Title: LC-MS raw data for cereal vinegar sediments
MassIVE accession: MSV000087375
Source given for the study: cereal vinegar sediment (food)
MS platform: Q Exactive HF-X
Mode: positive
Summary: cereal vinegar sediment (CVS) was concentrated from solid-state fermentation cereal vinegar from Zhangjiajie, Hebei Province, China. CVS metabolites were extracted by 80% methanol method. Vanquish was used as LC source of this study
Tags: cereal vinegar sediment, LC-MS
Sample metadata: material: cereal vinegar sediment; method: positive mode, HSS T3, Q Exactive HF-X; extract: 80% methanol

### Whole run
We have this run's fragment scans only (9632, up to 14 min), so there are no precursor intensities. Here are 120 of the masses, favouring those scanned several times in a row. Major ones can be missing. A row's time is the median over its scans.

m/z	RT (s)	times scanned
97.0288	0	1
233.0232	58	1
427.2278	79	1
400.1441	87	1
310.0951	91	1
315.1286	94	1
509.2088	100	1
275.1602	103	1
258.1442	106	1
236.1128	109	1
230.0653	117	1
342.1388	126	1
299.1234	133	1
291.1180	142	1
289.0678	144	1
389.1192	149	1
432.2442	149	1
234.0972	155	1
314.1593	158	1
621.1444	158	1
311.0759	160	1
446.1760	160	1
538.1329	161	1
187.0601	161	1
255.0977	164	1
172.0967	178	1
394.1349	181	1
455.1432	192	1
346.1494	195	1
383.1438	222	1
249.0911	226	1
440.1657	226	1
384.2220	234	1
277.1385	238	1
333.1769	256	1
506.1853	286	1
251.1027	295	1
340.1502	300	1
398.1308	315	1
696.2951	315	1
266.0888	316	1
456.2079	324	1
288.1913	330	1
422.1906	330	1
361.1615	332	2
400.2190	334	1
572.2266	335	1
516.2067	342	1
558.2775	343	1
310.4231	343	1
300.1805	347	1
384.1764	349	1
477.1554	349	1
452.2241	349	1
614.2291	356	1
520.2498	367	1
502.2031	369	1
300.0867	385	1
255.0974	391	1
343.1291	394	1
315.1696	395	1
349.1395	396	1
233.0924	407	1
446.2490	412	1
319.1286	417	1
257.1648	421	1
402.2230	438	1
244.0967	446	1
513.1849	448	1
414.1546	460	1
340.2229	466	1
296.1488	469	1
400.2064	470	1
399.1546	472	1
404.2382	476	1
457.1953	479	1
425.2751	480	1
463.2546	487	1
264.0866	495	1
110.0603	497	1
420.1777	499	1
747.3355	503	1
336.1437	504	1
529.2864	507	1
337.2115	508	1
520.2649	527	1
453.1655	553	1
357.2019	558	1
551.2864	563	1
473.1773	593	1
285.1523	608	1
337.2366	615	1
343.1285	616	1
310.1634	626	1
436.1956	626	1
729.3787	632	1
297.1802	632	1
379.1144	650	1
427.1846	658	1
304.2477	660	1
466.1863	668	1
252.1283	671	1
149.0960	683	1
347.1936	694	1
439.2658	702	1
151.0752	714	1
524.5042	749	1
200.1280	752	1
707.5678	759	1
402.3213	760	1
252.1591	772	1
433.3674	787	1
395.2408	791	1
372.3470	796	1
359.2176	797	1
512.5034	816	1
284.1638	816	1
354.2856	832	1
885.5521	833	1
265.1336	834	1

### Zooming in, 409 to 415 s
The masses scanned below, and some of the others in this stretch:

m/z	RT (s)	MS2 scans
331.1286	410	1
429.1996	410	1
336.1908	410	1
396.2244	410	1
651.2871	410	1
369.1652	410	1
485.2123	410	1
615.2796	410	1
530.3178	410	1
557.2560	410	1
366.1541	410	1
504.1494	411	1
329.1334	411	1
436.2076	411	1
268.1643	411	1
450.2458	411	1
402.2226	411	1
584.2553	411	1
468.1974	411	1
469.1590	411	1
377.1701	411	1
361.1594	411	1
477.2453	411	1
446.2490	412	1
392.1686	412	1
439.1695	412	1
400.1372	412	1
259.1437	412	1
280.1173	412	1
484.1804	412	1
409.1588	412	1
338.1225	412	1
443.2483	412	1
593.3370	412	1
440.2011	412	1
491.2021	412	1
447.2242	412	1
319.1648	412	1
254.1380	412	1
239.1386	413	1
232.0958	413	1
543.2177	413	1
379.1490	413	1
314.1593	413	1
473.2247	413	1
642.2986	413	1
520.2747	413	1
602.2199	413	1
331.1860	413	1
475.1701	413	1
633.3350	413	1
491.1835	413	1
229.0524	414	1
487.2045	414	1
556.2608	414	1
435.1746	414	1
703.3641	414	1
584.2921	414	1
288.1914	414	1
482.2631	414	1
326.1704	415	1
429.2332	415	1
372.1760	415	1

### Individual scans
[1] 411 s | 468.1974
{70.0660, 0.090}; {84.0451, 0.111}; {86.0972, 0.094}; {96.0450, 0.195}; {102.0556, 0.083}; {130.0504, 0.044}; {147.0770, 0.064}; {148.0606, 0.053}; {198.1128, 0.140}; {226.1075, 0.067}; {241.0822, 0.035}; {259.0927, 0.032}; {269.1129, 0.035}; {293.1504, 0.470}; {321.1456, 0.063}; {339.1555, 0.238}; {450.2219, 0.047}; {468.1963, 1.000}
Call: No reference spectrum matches. No confident formula. Fragments with one fitting formula: 147.0770 C5H11N2O3+, 130.0504 C5H8NO3+, 102.0556 C4H8NO2+, 96.0450 C5H6NO+, 86.0972 C5H12N+, 84.0451 C4H6NO+, 70.0660 C4H8N+. Possible markers: 86.0972 (leucine or isoleucine immonium), 84.0451 (glutamate or glutamine fragment), 70.0660 (proline immonium).

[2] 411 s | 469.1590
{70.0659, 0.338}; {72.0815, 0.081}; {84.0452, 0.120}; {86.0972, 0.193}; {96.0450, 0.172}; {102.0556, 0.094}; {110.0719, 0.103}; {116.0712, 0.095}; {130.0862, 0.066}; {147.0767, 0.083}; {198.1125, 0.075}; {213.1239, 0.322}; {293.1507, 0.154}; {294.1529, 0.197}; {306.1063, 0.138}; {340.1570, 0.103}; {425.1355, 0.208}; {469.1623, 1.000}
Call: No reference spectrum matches. No confident formula. Fragments with one fitting formula: 147.0767 C5H11N2O3+, 116.0712 C5H10NO2+, 110.0719 C5H8N3+, 102.0556 C4H8NO2+, 96.0450 C5H6NO+, 86.0972 C5H12N+, 84.0452 C4H6NO+, 72.0815 C4H10N+, 70.0659 C4H8N+. Possible markers: 110.0719 (histidine immonium), 86.0972 (leucine or isoleucine immonium), 84.0452 (glutamate or glutamine fragment).

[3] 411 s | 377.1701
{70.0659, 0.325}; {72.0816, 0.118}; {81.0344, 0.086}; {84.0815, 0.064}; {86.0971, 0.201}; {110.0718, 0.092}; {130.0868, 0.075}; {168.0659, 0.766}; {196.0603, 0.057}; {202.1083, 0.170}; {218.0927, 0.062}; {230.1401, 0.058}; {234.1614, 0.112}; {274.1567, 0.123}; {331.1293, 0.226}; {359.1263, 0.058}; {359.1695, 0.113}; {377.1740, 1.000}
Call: Tentative composition C19H25N2O6+. (p = 0.57).
Fragment ions: 70.0659 C4H8N+ | 72.0816 C4H10N+ | 81.0344 C5H5O+ | 84.0815 C5H10N+ | 86.0971 C5H12N+ | 130.0868 C6H12NO2+ | 168.0659 C8H10NO3+ | 202.1083 C9H16NO4+ (loss of C10H9NO2) | 230.1401 C11H20NO4+ (loss of C8H5NO2) | 274.1567 C17H22O3+• | 331.1293 C17H19N2O5+ (loss of C2H6O) | 377.1740 precursor
Possible structures for C19H24N2O6 [M+H]+ (probability): 0.20 COc1ccc(CCNC(=O)Cn2cc(OC)c(=O)cc2CO)cc1OC | 0.80 none of these

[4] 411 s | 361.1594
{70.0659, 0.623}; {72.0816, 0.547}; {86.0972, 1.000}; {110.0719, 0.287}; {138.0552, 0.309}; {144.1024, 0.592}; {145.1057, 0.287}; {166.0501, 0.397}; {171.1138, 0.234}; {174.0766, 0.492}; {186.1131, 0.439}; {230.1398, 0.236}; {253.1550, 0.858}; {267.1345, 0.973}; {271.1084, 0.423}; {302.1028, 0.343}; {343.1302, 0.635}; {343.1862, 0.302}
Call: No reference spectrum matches. No confident formula. Fragments with one fitting formula: 171.1138 C8H15N2O2+, 144.1024 C7H14NO2+, 138.0552 C7H8NO2+, 110.0719 C5H8N3+, 86.0972 C5H12N+, 72.0816 C4H10N+, 70.0659 C4H8N+. Possible markers: 110.0719 (histidine immonium), 86.0972 (leucine or isoleucine immonium), 70.0659 (proline immonium).

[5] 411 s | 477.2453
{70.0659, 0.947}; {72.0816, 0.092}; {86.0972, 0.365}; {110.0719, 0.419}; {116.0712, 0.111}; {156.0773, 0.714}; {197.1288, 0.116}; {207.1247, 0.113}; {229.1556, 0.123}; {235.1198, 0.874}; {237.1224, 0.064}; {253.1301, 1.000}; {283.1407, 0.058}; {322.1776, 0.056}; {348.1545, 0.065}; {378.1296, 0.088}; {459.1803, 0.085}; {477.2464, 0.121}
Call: Ion C22H33N6O6+, likely [M+H]+ of C22H32N6O6; structure open. (p = 0.90).
Fragment ions: 70.0659 C4H8N+ | 72.0816 C4H10N+ | 86.0972 C5H12N+ | 110.0719 C5H8N3+ | 116.0712 C5H10NO2+ | 156.0773 C6H10N3O2+ | 197.1288 C10H17N2O2+ | 207.1247 C10H15N4O+ | 229.1556 C11H21N2O3+ | 235.1198 C11H15N4O2+ | 253.1301 C11H17N4O3+ | 283.1407 C12H19N4O4+ (loss of C10H14N2O2) | 322.1776 C16H24N3O4+ (loss of C6H9N3O2) | 477.2464 precursor

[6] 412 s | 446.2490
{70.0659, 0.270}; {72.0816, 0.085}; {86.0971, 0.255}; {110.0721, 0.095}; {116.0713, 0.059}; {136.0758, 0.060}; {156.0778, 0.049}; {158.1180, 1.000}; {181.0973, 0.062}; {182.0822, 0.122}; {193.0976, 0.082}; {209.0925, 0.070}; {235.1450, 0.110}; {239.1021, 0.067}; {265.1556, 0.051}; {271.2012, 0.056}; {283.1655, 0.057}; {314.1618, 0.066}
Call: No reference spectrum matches. Candidate ion formulas, none certain: C20H36N3O8+ 0.25. Fragments with one fitting formula: 158.1180 C8H16NO2+, 116.0713 C5H10NO2+, 110.0721 C5H8N3+, 86.0971 C5H12N+, 72.0816 C4H10N+, 70.0659 C4H8N+. Possible markers: 86.0971 (leucine or isoleucine immonium), 70.0659 (proline immonium).

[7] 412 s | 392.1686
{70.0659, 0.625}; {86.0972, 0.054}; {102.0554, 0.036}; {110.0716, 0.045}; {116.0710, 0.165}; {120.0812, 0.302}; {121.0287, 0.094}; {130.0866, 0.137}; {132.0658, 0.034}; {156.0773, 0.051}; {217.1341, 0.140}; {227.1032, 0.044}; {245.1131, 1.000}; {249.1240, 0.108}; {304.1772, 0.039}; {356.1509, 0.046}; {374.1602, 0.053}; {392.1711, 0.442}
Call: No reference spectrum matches. No confident formula. Fragments with one fitting formula: 156.0773 C6H10N3O2+, 130.0866 C6H12NO2+, 120.0812 C8H10N+, 116.0710 C5H10NO2+, 86.0972 C5H12N+, 70.0659 C4H8N+. Possible markers: 120.0812 (phenylalanine immonium), 70.0659 (proline immonium).

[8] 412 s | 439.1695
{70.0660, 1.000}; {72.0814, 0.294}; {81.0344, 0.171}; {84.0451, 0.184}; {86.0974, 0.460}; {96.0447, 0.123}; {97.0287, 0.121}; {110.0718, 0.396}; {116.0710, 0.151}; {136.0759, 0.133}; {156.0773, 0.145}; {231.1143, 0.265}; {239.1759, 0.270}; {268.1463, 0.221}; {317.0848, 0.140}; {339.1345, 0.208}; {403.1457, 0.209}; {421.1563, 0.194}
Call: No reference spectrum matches. No confident formula. Fragments with one fitting formula: 156.0773 C6H10N3O2+, 136.0759 C8H10NO+, 116.0710 C5H10NO2+, 110.0718 C5H8N3+, 97.0287 C5H5O2+, 96.0447 C5H6NO+, 86.0974 C5H12N+, 84.0451 C4H6NO+, 81.0344 C5H5O+, 72.0814 C4H10N+, 70.0660 C4H8N+. Possible markers: 110.0718 (histidine immonium), 86.0974 (leucine or isoleucine immonium), 84.0451 (glutamate or glutamine fragment).

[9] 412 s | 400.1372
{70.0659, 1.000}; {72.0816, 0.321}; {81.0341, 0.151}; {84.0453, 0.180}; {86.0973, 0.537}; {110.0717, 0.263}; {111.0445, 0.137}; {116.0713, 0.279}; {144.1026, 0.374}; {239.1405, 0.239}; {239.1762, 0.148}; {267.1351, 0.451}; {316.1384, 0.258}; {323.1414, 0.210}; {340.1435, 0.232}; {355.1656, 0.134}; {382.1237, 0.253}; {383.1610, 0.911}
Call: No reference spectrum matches. No confident formula. Fragments with one fitting formula: 144.1026 C7H14NO2+, 116.0713 C5H10NO2+, 111.0445 C6H7O2+, 110.0717 C5H8N3+, 86.0973 C5H12N+, 84.0453 C4H6NO+, 81.0341 C5H5O+, 72.0816 C4H10N+, 70.0659 C4H8N+. Possible markers: 110.0717 (histidine immonium), 86.0973 (leucine or isoleucine immonium), 84.0453 (glutamate or glutamine fragment).

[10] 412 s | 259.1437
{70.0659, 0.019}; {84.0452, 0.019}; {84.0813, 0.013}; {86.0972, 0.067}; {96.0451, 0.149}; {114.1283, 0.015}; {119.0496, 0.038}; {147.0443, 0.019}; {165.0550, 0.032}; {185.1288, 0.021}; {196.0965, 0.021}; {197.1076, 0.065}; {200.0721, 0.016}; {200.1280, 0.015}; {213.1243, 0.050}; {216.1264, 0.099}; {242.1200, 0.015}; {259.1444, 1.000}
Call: Tentative composition C15H19N2O2+. Another ion of the same compound would help confirm this. (p = 0.55).
Fragment ions: 70.0659 C4H8N+ (loss of C11H11NO2) | 84.0452 C4H6NO+ (loss of C11H13NO) | 84.0813 C5H10N+ (loss of C10H9NO2) | 86.0972 C5H12N+ (loss of C10H7NO2) | 96.0451 C5H6NO+ (loss of C10H13NO) | 119.0496 C8H7O+ (loss of C7H12N2O) | 147.0443 C9H7O2+ (loss of C6H12N2) | 197.1076 C13H13N2+ (loss of C2H6O2) | 200.0721 C12H10NO2+ (loss of C3H9N) | 216.1264 C13H16N2O+• | 259.1444 precursor

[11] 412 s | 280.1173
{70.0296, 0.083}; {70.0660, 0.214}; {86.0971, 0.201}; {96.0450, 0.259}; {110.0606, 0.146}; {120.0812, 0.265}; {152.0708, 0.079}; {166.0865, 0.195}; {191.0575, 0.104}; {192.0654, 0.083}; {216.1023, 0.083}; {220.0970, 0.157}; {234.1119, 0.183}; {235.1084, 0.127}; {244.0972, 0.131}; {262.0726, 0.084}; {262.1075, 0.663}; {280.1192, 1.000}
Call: Tentative composition C14H18NO5+. (p = 0.69).
Fragment ions: 70.0296 C3H4NO+ | 70.0660 C4H8N+ | 86.0971 C5H12N+ (loss of C9H6O5) | 96.0450 C5H6NO+ (loss of C9H12O4) | 110.0606 C6H8NO+ (loss of C8H10O4) | 120.0812 C8H10N+ (loss of C6H8O5) | 152.0708 C8H10NO2+ (loss of C6H8O3) | 166.0865 C9H12NO2+ (loss of C5H6O3) | 216.1023 C13H14NO2+ (loss of CH2O2 + H2O) | 220.0970 C12H14NO3+ (loss of C2H4O2) | 244.0972 C14H14NO3+ (loss of 2 H2O) | 280.1192 precursor

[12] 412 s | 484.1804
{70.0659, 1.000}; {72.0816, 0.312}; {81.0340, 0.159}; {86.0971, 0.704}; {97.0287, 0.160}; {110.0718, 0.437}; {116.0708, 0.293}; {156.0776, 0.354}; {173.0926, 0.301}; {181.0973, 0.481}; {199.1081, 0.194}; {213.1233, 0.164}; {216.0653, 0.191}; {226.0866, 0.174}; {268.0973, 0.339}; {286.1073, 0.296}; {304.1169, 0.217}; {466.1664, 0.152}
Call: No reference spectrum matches. No confident formula. Fragments with one fitting formula: 173.0926 C7H13N2O3+, 156.0776 C6H10N3O2+, 116.0708 C5H10NO2+, 110.0718 C5H8N3+, 97.0287 C5H5O2+, 86.0971 C5H12N+, 81.0340 C5H5O+, 72.0816 C4H10N+, 70.0659 C4H8N+. Possible markers: 110.0718 (histidine immonium), 86.0971 (leucine or isoleucine immonium), 70.0659 (proline immonium).

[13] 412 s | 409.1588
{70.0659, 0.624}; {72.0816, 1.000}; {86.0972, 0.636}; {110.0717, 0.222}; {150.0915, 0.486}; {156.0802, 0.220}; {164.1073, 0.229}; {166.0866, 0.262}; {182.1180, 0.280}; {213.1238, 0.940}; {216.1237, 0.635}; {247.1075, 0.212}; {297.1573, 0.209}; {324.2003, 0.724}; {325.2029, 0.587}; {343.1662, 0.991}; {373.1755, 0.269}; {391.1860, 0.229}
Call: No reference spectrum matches. No confident formula. Neutral losses: C6H10O5 to 247.1075. Fragments with one fitting formula: 164.1073 C10H14NO+, 150.0915 C9H12NO+, 110.0717 C5H8N3+, 86.0972 C5H12N+, 72.0816 C4H10N+, 70.0659 C4H8N+. Possible markers: 110.0717 (histidine immonium), 86.0972 (leucine or isoleucine immonium), 70.0659 (proline immonium).

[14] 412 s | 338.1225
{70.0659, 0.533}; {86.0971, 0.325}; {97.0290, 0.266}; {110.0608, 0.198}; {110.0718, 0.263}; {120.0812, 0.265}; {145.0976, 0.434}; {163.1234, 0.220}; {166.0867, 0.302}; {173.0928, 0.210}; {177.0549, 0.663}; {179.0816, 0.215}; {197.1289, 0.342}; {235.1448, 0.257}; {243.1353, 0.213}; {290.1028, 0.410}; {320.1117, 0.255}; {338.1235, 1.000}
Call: Tentative composition C16H20NO7+. A better scan would help confirm this. (p = 0.62).
Fragment ions: 70.0659 C4H8N+ | 86.0971 C5H12N+ | 97.0290 C5H5O2+ | 110.0608 C6H8NO+ | 120.0812 C8H10N+ | 166.0867 C9H12NO2+ (loss of C7H8O5) | 177.0549 C10H9O3+ (loss of C6H11NO4) | 290.1028 C15H16NO5+ (loss of CH4O2) | 338.1235 precursor

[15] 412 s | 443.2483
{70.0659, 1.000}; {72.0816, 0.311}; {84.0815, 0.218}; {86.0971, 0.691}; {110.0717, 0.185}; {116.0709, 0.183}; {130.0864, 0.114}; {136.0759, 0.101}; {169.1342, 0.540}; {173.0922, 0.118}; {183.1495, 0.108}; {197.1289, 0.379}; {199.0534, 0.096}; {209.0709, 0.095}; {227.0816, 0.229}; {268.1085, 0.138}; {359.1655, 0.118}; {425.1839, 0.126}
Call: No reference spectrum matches. No confident formula. Fragments with one fitting formula: 169.1342 C9H17N2O+, 136.0759 C8H10NO+, 130.0864 C6H12NO2+, 116.0709 C5H10NO2+, 110.0717 C5H8N3+, 86.0971 C5H12N+, 84.0815 C5H10N+, 72.0816 C4H10N+, 70.0659 C4H8N+. Possible markers: 110.0717 (histidine immonium), 86.0971 (leucine or isoleucine immonium), 84.0815 (lysine or pipecolate immonium).

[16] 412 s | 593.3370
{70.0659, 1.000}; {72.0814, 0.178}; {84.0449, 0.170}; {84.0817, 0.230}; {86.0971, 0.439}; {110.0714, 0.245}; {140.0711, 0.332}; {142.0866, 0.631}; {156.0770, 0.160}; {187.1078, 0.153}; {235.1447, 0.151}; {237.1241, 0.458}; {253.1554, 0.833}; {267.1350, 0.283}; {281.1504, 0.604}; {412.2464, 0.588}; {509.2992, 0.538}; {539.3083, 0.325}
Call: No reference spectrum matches. No confident formula. Neutral losses: 3 H2O to 539.3083. Fragments with one fitting formula: 156.0770 C6H10N3O2+, 142.0866 C7H12NO2+, 140.0711 C7H10NO2+, 110.0714 C5H8N3+, 86.0971 C5H12N+, 84.0817 C5H10N+, 84.0449 C4H6NO+, 72.0814 C4H10N+, 70.0659 C4H8N+. Possible markers: 110.0714 (histidine immonium), 86.0971 (leucine or isoleucine immonium), 84.0817 (lysine or pipecolate immonium).

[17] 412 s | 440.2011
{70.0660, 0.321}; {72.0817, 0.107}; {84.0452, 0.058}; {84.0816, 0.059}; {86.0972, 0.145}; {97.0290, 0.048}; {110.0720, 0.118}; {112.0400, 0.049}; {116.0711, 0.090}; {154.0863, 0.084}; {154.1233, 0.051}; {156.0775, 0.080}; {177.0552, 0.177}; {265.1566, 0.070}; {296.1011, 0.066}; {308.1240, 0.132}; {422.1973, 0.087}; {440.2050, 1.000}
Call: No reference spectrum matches. Candidate ion formulas, none certain: C20H30N3O8+ 0.12. Fragments with one fitting formula: 156.0775 C6H10N3O2+, 154.1233 C9H16NO+, 116.0711 C5H10NO2+, 112.0400 C5H6NO2+, 110.0720 C5H8N3+, 97.0290 C5H5O2+, 86.0972 C5H12N+, 84.0816 C5H10N+, 84.0452 C4H6NO+, 70.0660 C4H8N+. Possible markers: 110.0720 (histidine immonium), 86.0972 (leucine or isoleucine immonium), 84.0816 (lysine or pipecolate immonium).

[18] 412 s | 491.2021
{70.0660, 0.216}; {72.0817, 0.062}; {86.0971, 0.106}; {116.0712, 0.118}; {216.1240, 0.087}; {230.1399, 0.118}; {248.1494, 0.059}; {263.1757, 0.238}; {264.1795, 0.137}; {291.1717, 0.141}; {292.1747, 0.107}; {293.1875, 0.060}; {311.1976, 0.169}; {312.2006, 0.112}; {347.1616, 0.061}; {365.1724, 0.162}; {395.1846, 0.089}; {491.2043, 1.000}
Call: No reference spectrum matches. No confident formula. Fragments with one fitting formula: 116.0712 C5H10NO2+, 86.0971 C5H12N+, 70.0660 C4H8N+. Possible markers: 86.0971 (leucine or isoleucine immonium), 70.0660 (proline immonium).

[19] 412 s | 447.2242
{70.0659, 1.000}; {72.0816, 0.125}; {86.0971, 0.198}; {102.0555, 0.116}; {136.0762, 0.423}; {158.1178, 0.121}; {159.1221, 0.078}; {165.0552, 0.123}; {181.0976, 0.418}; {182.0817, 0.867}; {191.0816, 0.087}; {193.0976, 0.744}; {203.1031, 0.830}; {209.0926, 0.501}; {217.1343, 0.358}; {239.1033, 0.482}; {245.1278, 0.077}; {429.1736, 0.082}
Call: Ion C22H31N4O6+, likely [M+H]+ of C22H30N4O6; structure open. (p = 0.97). Class: Polypeptides.
Fragment ions: 70.0659 C4H8N+ | 72.0816 C4H10N+ | 86.0971 C5H12N+ | 102.0555 C4H8NO2+ | 136.0762 C8H10NO+ | 158.1178 C8H16NO2+ | 165.0552 C9H9O3+ | 181.0976 C9H13N2O2+ | 182.0817 C9H12NO3+ | 191.0816 C10H11N2O2+ | 193.0976 C10H13N2O2+ | 203.1031 C8H15N2O4+ | 209.0926 C10H13N2O3+ | 217.1343 C13H17N2O+ | 239.1033 C11H15N2O4+

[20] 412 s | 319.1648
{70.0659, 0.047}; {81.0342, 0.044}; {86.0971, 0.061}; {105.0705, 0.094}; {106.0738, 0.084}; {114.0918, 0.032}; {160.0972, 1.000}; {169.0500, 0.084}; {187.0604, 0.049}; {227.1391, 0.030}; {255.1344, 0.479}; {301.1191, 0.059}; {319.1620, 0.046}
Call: Tentative composition C17H23N2O4+. Another ion of the same compound would help confirm this. (p = 0.74).
Fragment ions: 70.0659 C4H8N+ | 81.0342 C5H5O+ | 86.0971 C5H12N+ | 105.0705 C8H9+ | 160.0972 C7H14NO3+ (loss of C10H9NO) | 169.0500 C8H9O4+ (loss of C9H14N2) | 255.1344 C12H19N2O4+ (loss of C5H4)

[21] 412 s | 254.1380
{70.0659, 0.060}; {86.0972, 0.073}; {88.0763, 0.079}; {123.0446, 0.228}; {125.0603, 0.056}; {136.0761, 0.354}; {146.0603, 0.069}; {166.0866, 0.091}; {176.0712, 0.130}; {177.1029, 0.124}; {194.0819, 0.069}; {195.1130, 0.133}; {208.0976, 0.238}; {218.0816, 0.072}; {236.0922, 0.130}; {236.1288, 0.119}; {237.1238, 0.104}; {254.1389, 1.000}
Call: Ion C13H20NO4+, likely [M+H]+ of C13H19NO4; structure open. (p = 0.86).
Fragment ions: 70.0659 C4H8N+ (loss of C9H12O4) | 86.0972 C5H12N+ (loss of C8H8O4) | 88.0763 C4H10NO+ (loss of C9H10O3) | 123.0446 C7H7O2+ (loss of C6H13NO2) | 125.0603 C7H9O2+ (loss of C6H11NO2) | 136.0761 C8H10NO+ (loss of C5H10O3) | 166.0866 C9H12NO2+ (loss of C4H8O2) | 176.0712 C10H10NO2+ | 194.0819 C10H12NO3+ (loss of C3H8O) | 208.0976 C11H14NO3+ (loss of C2H6O) | 236.1288 C13H18NO3+ (loss of H2O) | 254.1389 precursor

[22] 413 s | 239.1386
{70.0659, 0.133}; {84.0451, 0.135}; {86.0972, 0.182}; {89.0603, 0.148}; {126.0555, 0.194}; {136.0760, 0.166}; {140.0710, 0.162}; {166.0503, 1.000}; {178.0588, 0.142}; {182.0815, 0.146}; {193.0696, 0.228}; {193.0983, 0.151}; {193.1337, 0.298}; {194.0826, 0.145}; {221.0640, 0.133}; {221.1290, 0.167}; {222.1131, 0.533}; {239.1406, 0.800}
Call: Tentative composition C12H19N2O3+. (p = 0.83).
Fragment ions: 70.0659 C4H8N+ (loss of C8H11NO3) | 84.0451 C4H6NO+ (loss of C8H13NO2) | 86.0972 C5H12N+ (loss of C7H7NO3) | 126.0555 C6H8NO2+ (loss of C6H11NO) | 136.0760 C8H10NO+ (loss of C4H9NO2) | 140.0710 C7H10NO2+ (loss of C5H9NO) | 166.0503 C8H8NO3+ (loss of C4H11N) | 182.0815 C9H12NO3+ (loss of C3H7N) | 193.0983 C10H13N2O2+ (loss of C2H6O) | 193.1337 C11H17N2O+ (loss of CH2O2) | 194.0826 C10H12NO3+ (loss of C2H7N) | 221.1290 C12H17N2O2+ (loss of H2O) | 222.1131 C12H16NO3+ (loss of NH3) | 239.1406 precursor

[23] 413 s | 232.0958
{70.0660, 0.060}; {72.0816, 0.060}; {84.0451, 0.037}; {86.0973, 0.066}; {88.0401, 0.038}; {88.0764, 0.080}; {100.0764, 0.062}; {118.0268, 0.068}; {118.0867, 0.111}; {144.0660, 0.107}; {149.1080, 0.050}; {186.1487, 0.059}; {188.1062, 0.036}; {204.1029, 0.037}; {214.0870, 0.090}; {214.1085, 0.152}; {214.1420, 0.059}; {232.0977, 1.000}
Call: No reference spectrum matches. No confident formula. Neutral losses: H2O to 214.0870, CO to 204.1029, CO2 to 188.1062. Fragments with one fitting formula: 144.0660 C6H10NO3+, 118.0867 C5H12NO2+, 100.0764 C5H10NO+, 88.0764 C4H10NO+, 88.0401 C3H6NO2+, 86.0973 C5H12N+, 84.0451 C4H6NO+, 72.0816 C4H10N+, 70.0660 C4H8N+. Possible markers: 86.0973 (leucine or isoleucine immonium), 84.0451 (glutamate or glutamine fragment), 70.0660 (proline immonium).

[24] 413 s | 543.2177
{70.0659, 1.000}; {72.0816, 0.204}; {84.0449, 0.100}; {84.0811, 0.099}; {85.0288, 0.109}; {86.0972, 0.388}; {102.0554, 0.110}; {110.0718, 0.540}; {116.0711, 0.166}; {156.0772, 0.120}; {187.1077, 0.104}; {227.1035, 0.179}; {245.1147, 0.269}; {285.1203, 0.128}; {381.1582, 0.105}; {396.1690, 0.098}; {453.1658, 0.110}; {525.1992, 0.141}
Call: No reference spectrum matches. No confident formula. Fragments with one fitting formula: 156.0772 C6H10N3O2+, 116.0711 C5H10NO2+, 110.0718 C5H8N3+, 102.0554 C4H8NO2+, 86.0972 C5H12N+, 85.0288 C4H5O2+, 84.0811 C5H10N+, 84.0449 C4H6NO+, 72.0816 C4H10N+, 70.0659 C4H8N+. Possible markers: 110.0718 (histidine immonium), 86.0972 (leucine or isoleucine immonium), 70.0659 (proline immonium).

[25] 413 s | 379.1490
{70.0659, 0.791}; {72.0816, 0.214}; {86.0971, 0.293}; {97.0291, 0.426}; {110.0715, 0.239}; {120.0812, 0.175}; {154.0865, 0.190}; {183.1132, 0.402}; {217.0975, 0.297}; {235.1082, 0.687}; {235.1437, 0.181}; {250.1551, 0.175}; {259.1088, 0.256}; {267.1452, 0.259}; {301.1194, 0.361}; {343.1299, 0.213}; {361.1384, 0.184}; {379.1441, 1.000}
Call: Likely metal adduct ion. (p = 0.50)

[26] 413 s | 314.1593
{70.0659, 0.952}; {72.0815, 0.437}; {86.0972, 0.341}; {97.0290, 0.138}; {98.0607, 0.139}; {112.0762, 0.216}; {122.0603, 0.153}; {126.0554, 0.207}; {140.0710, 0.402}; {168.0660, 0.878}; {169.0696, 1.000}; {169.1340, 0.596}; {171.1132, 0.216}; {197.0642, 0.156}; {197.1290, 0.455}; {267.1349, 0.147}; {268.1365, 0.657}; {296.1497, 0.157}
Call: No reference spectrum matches. No confident formula. Neutral losses: H2O to 296.1497. Fragments with one fitting formula: 171.1132 C8H15N2O2+, 169.1340 C9H17N2O+, 168.0660 C8H10NO3+, 140.0710 C7H10NO2+, 126.0554 C6H8NO2+, 122.0603 C7H8NO+, 112.0762 C6H10NO+, 98.0607 C5H8NO+, 97.0290 C5H5O2+, 86.0972 C5H12N+, 72.0815 C4H10N+, 70.0659 C4H8N+. Possible markers: 86.0972 (leucine or isoleucine immonium), 70.0659 (proline immonium).

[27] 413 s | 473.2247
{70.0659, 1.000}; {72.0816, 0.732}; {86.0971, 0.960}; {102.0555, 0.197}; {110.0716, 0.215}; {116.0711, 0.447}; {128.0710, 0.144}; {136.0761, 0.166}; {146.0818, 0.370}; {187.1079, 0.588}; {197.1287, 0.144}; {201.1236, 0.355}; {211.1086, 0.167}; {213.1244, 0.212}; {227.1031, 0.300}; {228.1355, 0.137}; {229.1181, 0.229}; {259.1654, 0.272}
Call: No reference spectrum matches. No confident formula. Fragments with one fitting formula: 146.0818 C6H12NO3+, 136.0761 C8H10NO+, 128.0710 C6H10NO2+, 116.0711 C5H10NO2+, 110.0716 C5H8N3+, 102.0555 C4H8NO2+, 86.0971 C5H12N+, 72.0816 C4H10N+, 70.0659 C4H8N+. Possible markers: 136.0761 (tyrosine immonium), 110.0716 (histidine immonium), 86.0971 (leucine or isoleucine immonium).

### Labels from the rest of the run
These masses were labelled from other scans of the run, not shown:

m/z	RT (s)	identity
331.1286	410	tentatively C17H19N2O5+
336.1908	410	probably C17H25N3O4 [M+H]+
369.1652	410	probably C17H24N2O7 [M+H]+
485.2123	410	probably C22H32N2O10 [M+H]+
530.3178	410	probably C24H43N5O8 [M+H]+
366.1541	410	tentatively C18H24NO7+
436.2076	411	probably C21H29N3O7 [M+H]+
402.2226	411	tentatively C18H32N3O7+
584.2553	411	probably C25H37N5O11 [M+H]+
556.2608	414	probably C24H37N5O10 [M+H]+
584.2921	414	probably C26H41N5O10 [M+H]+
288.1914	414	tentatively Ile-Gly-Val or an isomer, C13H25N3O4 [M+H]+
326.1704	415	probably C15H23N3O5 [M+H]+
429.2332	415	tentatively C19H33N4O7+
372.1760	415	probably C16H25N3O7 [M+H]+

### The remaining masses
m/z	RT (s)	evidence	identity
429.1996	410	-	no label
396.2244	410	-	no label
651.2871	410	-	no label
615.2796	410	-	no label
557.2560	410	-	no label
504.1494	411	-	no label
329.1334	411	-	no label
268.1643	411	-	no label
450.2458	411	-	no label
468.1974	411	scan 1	no label
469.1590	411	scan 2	no label
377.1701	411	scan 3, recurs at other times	tentatively C19H25N2O6+ (perhaps background, or a peak's tail)
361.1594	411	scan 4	no label
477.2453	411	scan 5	probably C22H32N6O6 [M+H]+
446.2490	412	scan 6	no label
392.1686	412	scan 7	no label
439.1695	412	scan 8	no label
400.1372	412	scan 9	no label
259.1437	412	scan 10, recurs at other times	tentatively C15H19N2O2+ (perhaps background, or a peak's tail)
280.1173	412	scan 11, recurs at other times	tentatively C14H18NO5+ (perhaps background, or a peak's tail)
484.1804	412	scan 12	no label
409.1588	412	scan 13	no label
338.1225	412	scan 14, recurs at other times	tentatively C16H20NO7+ (perhaps background, or a peak's tail)
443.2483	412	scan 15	no label
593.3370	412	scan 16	no label
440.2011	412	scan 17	no label
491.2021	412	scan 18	no label
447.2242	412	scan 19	probably C22H30N4O6 [M+H]+
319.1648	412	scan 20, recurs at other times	tentatively C17H23N2O4+ (perhaps background, or a peak's tail)
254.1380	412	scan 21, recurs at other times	probably C13H19NO4 [M+H]+ (perhaps background, or a peak's tail)
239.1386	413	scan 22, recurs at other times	tentatively C12H19N2O3+ (perhaps background, or a peak's tail)
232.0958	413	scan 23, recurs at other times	no label (perhaps background, or a peak's tail)
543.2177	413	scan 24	no label
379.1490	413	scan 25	probably a metal adduct ion
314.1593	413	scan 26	no label
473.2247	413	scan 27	no label
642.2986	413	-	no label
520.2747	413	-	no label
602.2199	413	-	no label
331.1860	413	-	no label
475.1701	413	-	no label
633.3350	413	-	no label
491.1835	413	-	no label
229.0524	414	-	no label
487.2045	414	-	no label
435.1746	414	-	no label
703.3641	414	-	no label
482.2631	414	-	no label